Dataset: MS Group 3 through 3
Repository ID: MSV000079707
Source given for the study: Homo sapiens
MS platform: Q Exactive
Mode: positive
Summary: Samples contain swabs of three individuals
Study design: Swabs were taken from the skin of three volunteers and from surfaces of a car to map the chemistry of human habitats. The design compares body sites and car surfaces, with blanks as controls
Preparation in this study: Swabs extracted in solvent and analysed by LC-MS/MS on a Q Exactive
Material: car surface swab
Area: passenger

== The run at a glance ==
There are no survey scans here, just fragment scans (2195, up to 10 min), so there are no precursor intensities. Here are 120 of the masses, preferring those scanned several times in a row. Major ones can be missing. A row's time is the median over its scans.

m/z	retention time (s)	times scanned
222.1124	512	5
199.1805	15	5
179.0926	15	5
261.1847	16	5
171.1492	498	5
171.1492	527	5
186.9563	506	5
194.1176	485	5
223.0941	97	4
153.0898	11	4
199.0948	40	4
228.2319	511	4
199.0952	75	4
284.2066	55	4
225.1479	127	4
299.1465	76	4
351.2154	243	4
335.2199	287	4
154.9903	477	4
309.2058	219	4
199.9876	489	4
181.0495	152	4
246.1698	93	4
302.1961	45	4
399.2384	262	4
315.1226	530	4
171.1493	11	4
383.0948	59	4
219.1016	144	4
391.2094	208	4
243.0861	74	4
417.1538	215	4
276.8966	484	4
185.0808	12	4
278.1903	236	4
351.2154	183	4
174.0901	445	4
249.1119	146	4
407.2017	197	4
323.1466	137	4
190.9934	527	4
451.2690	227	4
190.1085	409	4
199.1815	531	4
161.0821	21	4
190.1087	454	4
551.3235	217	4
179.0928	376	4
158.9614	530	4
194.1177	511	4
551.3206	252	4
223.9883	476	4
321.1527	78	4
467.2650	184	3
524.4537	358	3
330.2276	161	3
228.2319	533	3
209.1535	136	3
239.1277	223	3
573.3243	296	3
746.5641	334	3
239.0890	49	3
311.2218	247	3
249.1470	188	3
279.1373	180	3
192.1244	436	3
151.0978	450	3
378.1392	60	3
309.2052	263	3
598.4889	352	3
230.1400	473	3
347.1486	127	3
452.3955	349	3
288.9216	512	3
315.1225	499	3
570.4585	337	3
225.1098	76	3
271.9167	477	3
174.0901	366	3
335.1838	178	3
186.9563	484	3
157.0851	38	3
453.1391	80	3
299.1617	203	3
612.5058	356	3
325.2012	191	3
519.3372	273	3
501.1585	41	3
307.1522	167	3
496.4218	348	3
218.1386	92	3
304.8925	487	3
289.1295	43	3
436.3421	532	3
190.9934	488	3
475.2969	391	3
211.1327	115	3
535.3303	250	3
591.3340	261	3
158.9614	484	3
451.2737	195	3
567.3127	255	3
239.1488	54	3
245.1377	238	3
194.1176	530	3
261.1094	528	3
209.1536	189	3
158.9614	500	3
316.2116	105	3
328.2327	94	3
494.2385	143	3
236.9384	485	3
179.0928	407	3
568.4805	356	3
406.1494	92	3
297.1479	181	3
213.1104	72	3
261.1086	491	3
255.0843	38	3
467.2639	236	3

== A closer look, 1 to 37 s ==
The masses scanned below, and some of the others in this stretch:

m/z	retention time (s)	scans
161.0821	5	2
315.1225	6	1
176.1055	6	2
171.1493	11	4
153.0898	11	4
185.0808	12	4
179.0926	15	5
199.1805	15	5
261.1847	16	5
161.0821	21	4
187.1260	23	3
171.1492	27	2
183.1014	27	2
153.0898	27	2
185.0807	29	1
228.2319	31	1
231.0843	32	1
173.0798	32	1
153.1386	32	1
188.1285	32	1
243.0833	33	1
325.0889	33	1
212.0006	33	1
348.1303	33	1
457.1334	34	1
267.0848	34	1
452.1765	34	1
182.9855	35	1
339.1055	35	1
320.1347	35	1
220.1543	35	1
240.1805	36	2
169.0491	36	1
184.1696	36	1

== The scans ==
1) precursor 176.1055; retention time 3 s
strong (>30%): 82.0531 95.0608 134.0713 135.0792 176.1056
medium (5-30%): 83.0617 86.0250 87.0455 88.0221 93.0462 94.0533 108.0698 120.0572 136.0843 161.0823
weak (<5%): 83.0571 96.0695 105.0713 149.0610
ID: Tentative composition C9H15NNaO+. Another ion of the same compound would help confirm this.

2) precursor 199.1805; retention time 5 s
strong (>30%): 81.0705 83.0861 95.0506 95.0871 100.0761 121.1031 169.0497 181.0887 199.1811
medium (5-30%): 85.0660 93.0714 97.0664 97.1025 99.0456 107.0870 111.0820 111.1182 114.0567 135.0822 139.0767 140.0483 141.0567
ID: Tentative composition C11H23N2O+. The call may need more than this one scan.

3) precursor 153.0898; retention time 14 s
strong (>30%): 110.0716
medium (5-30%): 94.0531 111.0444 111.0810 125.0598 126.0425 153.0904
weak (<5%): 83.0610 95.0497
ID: Ion C9H13O2+, likely [M+H]+ of C9H12O2; structure open.

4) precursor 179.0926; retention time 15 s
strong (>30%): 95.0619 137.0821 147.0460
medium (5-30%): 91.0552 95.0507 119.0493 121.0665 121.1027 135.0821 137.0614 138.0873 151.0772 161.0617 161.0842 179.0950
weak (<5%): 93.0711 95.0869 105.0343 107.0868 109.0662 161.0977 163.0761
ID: Tentative composition C8H11N4O+. This scan alone may not settle the call. (p = 0.78).
Fragment ions:
- 179.0950 = C8H11N4O+ precursor
- 137.0821 = C6H9N4+ loss of C2H2O

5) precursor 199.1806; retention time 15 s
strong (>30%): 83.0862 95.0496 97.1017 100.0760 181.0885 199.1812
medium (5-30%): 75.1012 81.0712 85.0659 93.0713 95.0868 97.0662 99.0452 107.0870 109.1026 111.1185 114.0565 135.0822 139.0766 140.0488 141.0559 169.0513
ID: Tentative composition C11H23N2O+. The call may need more than this one scan.

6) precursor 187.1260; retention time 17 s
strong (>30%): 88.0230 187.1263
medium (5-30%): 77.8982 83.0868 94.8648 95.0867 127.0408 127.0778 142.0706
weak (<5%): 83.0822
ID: The ion is C9H19N2S+. This scan alone may not settle the call.

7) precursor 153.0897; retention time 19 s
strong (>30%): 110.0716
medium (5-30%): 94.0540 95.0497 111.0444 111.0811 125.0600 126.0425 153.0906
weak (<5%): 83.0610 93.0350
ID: Ion C9H13O2+, likely [M+H]+ of C9H12O2; structure open.

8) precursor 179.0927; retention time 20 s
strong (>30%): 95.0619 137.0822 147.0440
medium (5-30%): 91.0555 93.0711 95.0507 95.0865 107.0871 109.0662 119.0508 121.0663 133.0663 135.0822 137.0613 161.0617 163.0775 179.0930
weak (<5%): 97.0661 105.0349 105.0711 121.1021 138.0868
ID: Tentative composition C8H11N4O+. This scan alone may not settle the call.

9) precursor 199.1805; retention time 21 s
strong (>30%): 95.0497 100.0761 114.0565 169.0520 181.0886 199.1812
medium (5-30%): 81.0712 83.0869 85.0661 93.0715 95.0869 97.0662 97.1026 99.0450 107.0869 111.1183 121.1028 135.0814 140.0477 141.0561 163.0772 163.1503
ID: Tentative composition C11H23N2O+. The call may need more than this one scan.

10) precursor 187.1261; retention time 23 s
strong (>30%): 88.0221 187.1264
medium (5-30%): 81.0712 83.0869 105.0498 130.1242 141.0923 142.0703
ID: Ion C9H19N2S+, likely [M+H]+ of C9H18N2S; structure open. This scan alone may not settle the call. (p = 0.86).
Chance of each structure for C9H18N2S [M+H]+:
- 3-cyclohexyl-1,1-dimethylthiourea, CN(C)C(=S)NC1CCCCC1 22%
- 3-butyl-2,3,6,7-tetrahydro-1,4-thiazepin-5-amine, CCCCC1CSCCC(N)=N1 3%
- not listed 75%
Fragment ions:
- 187.1264 = C9H19N2S+ precursor
- 88.0221 = C3H6NS+ loss of C6H13N

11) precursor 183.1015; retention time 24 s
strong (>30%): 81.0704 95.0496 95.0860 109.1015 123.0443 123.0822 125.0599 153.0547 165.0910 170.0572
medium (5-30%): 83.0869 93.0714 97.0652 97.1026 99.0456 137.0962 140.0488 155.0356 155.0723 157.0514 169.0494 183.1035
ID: Ion C10H15O3+, likely [M+H]+ of C10H14O3; structure open. (p = 0.85).
Fragment ions:
- 183.1035 = C10H15O3+ precursor
- 165.0910 = C10H13O2+ loss of H2O
- 153.0547 = C8H9O3+ loss of C2H6
- 137.0962 = C9H13O+ loss of CH2O2
- 125.0599 = C7H9O2+ loss of C3H6O
- 123.0443 = C7H7O2+ loss of C3H8O
- 109.1015 = C8H13+ loss of C2H2O3
- 97.0652 = C6H9O+ loss of C4H6O2
- 95.0860 = C7H11+ loss of C3H4O3
- 95.0496 = C6H7O+ loss of C4H8O2
- 81.0704 = C6H9+

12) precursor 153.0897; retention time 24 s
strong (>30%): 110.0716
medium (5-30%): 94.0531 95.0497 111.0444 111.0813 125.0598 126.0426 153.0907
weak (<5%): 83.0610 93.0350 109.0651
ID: Ion C9H13O2+, likely [M+H]+ of C9H12O2; structure open.

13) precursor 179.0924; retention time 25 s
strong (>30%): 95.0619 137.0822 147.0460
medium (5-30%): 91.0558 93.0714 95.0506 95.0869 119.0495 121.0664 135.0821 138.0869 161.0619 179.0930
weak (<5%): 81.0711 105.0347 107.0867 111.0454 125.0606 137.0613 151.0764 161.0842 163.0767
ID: The ion is C8H11N4O+. Another ion of the same compound would help confirm this.

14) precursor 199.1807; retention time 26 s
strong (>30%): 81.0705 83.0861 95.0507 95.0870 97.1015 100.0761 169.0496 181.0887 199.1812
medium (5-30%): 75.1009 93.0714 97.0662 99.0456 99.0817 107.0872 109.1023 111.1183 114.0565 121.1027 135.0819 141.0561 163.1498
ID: Tentative composition C11H23N2O+. The call may need more than this one scan.

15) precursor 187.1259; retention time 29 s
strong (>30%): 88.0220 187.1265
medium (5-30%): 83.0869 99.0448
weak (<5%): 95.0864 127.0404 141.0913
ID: Tentatively 3-cyclohexyl-1,1-dimethylthiourea, CN(C)C(=S)NC1CCCCC1 (C9H18N2S, [M+H]+). (p = 0.65).
Chance of each structure for C9H18N2S [M+H]+:
- 3-cyclohexyl-1,1-dimethylthiourea, CN(C)C(=S)NC1CCCCC1 65%
- not listed 35%
Fragment ions:
- 187.1265 = C9H19N2S+ precursor
- 95.0864 = C7H11+ loss of C2H8N2S
- 88.0220 = C3H6NS+ loss of C6H13N

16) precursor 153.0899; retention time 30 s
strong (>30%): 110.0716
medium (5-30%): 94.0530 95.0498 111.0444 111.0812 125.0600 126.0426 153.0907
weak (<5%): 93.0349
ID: Ion C9H13O2+, likely [M+H]+ of C9H12O2; structure open.

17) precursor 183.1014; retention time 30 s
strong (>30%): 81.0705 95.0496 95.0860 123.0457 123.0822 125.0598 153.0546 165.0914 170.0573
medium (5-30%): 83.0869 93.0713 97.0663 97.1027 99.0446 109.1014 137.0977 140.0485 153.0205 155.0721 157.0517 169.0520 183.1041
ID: Tentative composition C10H15O3+. The call may need more than this one scan.

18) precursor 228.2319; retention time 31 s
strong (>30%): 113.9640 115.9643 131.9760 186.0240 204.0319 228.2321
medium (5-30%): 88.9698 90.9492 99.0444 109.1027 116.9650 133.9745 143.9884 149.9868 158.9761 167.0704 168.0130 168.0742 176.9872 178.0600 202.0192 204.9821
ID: Tentative composition C14H30NO+. This scan alone may not settle the call. Much of the strong signal is not assigned to this ion.

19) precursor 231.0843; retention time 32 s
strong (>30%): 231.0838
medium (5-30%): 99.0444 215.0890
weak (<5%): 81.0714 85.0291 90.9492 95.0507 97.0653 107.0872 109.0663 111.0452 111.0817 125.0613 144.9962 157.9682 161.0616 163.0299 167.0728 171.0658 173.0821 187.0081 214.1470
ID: Tentative composition C8H16NaO6+.

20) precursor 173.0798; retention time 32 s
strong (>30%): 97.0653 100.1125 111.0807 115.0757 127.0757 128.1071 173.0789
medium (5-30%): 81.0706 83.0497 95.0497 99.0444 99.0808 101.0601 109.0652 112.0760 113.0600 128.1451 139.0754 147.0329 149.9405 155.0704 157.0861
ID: Tentative composition C8H13O4+. This scan alone may not settle the call. (p = 0.67).
Fragment ions:
- 155.0704 = C8H11O3+ loss of H2O
- 127.0757 = C7H11O2+ loss of CH2O2
- 115.0757 = C6H11O2+ loss of C2H2O2
- 113.0600 = C6H9O2+ loss of C2H4O2
- 111.0807 = C7H11O+ loss of CH2O3
- 109.0652 = C7H9O+ loss of CH2O2 + H2O
- 101.0601 = C5H9O2+ loss of C3H4O2
- 99.0808 = C6H11O+ loss of C2H2O3
- 99.0444 = C5H7O2+ loss of C3H6O2
- 97.0653 = C6H9O+ loss of C2H4O3
- 95.0497 = C6H7O+ loss of C2H6O3
- 83.0497 = C5H7O+ loss of C3H6O3
- 81.0706 = C6H9+ loss of C2H4O4

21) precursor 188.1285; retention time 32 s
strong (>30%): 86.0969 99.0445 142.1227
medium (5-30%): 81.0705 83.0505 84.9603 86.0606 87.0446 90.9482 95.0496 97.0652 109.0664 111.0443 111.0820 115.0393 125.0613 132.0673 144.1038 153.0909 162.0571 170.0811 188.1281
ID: Ion C9H18NO3+, likely [M+H]+ of C9H17NO3; structure open. (p = 0.79).
Fragment ions:
- 188.1281 = C9H18NO3+ precursor
- 153.0909 = C9H13O2+ loss of H2O + NH3
- 142.1227 = C8H16NO+ loss of CH2O2
- 115.0393 = C5H7O3+ loss of C4H11N
- 111.0443 = C6H7O2+
- 99.0445 = C5H7O2+ loss of C4H11NO
- 97.0652 = C6H9O+ loss of C3H9NO2
- 95.0496 = C6H7O+
- 87.0446 = C4H7O2+
- 86.0969 = C5H12N+
- 86.0606 = C4H8NO+
- 81.0705 = C6H9+

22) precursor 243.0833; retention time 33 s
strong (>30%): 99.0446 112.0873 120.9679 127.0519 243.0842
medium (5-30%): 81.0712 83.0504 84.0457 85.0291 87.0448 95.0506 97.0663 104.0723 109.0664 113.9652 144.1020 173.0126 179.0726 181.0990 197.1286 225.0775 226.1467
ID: The ion is C9H16NaO6+. Another ion of the same compound would help confirm this. Much of the strong signal is not assigned to this ion.

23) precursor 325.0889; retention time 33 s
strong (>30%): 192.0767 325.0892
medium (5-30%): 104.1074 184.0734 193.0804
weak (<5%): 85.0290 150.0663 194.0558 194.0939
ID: Tentative composition C13H18NaO8+. (p = 0.85).
Fragment ions:
- 325.0892 = C13H18NaO8+ precursor
- 85.0290 = C4H5O2+

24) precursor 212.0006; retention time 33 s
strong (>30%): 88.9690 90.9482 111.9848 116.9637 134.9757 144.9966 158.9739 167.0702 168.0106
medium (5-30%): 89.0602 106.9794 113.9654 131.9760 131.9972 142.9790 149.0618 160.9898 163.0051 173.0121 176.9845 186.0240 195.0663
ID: Likely iron adduct ion: FeC7H10NO3+. (p = 0.93)

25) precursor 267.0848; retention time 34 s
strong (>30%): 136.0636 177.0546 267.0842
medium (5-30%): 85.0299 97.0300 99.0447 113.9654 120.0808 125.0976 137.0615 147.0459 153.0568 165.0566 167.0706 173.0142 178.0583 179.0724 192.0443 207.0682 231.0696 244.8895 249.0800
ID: Low-mass fragments fit 120.0808 C8H10N+, 99.0447 C5H7O2+. No confident formula. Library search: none.

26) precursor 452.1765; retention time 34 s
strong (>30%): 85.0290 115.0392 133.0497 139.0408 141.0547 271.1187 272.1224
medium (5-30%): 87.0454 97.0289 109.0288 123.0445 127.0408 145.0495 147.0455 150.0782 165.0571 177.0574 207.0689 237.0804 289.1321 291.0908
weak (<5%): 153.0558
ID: Tentative composition C18H30NO12+. (p = 0.87).
Fragment ions:
- 271.1187 = C13H19O6+
- 165.0571 = C12H7N+•
- 145.0495 = C6H9O4+
- 141.0547 = C7H9O3+
- 133.0497 = C5H9O4+
- 123.0445 = C7H7O2+
- 115.0392 = C5H7O3+
- 109.0288 = C6H5O2+
- 97.0289 = C5H5O2+
- 85.0290 = C4H5O2+

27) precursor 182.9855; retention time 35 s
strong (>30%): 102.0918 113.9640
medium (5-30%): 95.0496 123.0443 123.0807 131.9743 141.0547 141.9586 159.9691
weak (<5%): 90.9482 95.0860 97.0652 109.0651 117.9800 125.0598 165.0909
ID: Likely iron adduct ion: FeC5H7N2O2+. (p = 0.70)

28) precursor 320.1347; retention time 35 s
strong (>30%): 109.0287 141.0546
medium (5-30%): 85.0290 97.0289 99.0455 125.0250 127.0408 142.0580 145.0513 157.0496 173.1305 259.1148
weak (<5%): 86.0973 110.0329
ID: [M+NH4]+ of C13H18O8; a weak lead is Methoxybenzenediol + O-Hex, COc1cc(O)ccc1OC1OC(CO)C(O)C(O)C1O or something close to it. Another ion of the same compound would help confirm this. (p = 0.63).
Fragment ions:
- 157.0496 = C7H9O4+
- 141.0546 = C7H9O3+
- 109.0287 = C6H5O2+
- 97.0289 = C5H5O2+
- 85.0290 = C4H5O2+

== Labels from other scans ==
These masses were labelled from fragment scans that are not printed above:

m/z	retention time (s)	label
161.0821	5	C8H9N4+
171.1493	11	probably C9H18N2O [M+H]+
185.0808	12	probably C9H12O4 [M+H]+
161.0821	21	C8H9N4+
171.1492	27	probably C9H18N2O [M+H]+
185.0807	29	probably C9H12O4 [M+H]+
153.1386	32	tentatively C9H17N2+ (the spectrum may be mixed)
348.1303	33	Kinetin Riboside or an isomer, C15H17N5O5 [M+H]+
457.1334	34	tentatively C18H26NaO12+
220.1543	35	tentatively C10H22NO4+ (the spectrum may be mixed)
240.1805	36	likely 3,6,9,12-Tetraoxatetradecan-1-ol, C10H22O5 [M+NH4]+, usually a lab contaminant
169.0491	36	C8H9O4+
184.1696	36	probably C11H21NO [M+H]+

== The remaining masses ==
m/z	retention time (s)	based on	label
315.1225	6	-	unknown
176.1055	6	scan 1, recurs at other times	tentatively C9H15NNaO+ (perhaps background, or a peak's tail)
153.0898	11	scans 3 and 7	probably C9H12O2 [M+H]+
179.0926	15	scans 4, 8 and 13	tentatively C8H11N4O+
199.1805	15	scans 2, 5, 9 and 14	tentatively C11H23N2O+
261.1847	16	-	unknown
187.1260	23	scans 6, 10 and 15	tentatively 3-cyclohexyl-1,1-dimethylthiourea, C9H18N2S [M+H]+
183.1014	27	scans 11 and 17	probably C10H14O3 [M+H]+
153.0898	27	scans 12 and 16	probably C9H12O2 [M+H]+
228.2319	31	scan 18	tentatively C14H30NO+ (the spectrum may be mixed)
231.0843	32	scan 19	tentatively C8H16NaO6+
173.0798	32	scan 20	tentatively C8H13O4+
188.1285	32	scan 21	probably C9H17NO3 [M+H]+
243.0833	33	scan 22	probably C9H16NaO6+ (the spectrum may be mixed)
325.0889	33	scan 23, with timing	probably [M+Na]+ of the molecule that gives 320.1347 (tentatively Methoxybenzenediol + O-Hex or an isomer)
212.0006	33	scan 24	probably an iron adduct ion
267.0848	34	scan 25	unknown
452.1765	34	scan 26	tentatively C18H30NO12+
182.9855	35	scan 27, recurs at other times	probably an iron adduct ion (perhaps background, or a peak's tail)
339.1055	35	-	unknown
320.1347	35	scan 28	tentatively Methoxybenzenediol + O-Hex or an isomer, C13H18O8 [M+NH4]+

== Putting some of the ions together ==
- At 35 s, 2 masses probably come from one molecule, tentatively Methoxybenzenediol + O-Hex or an isomer (C13H18O8): 320.1347 [M+NH4]+ and 325.0889 [M+Na]+.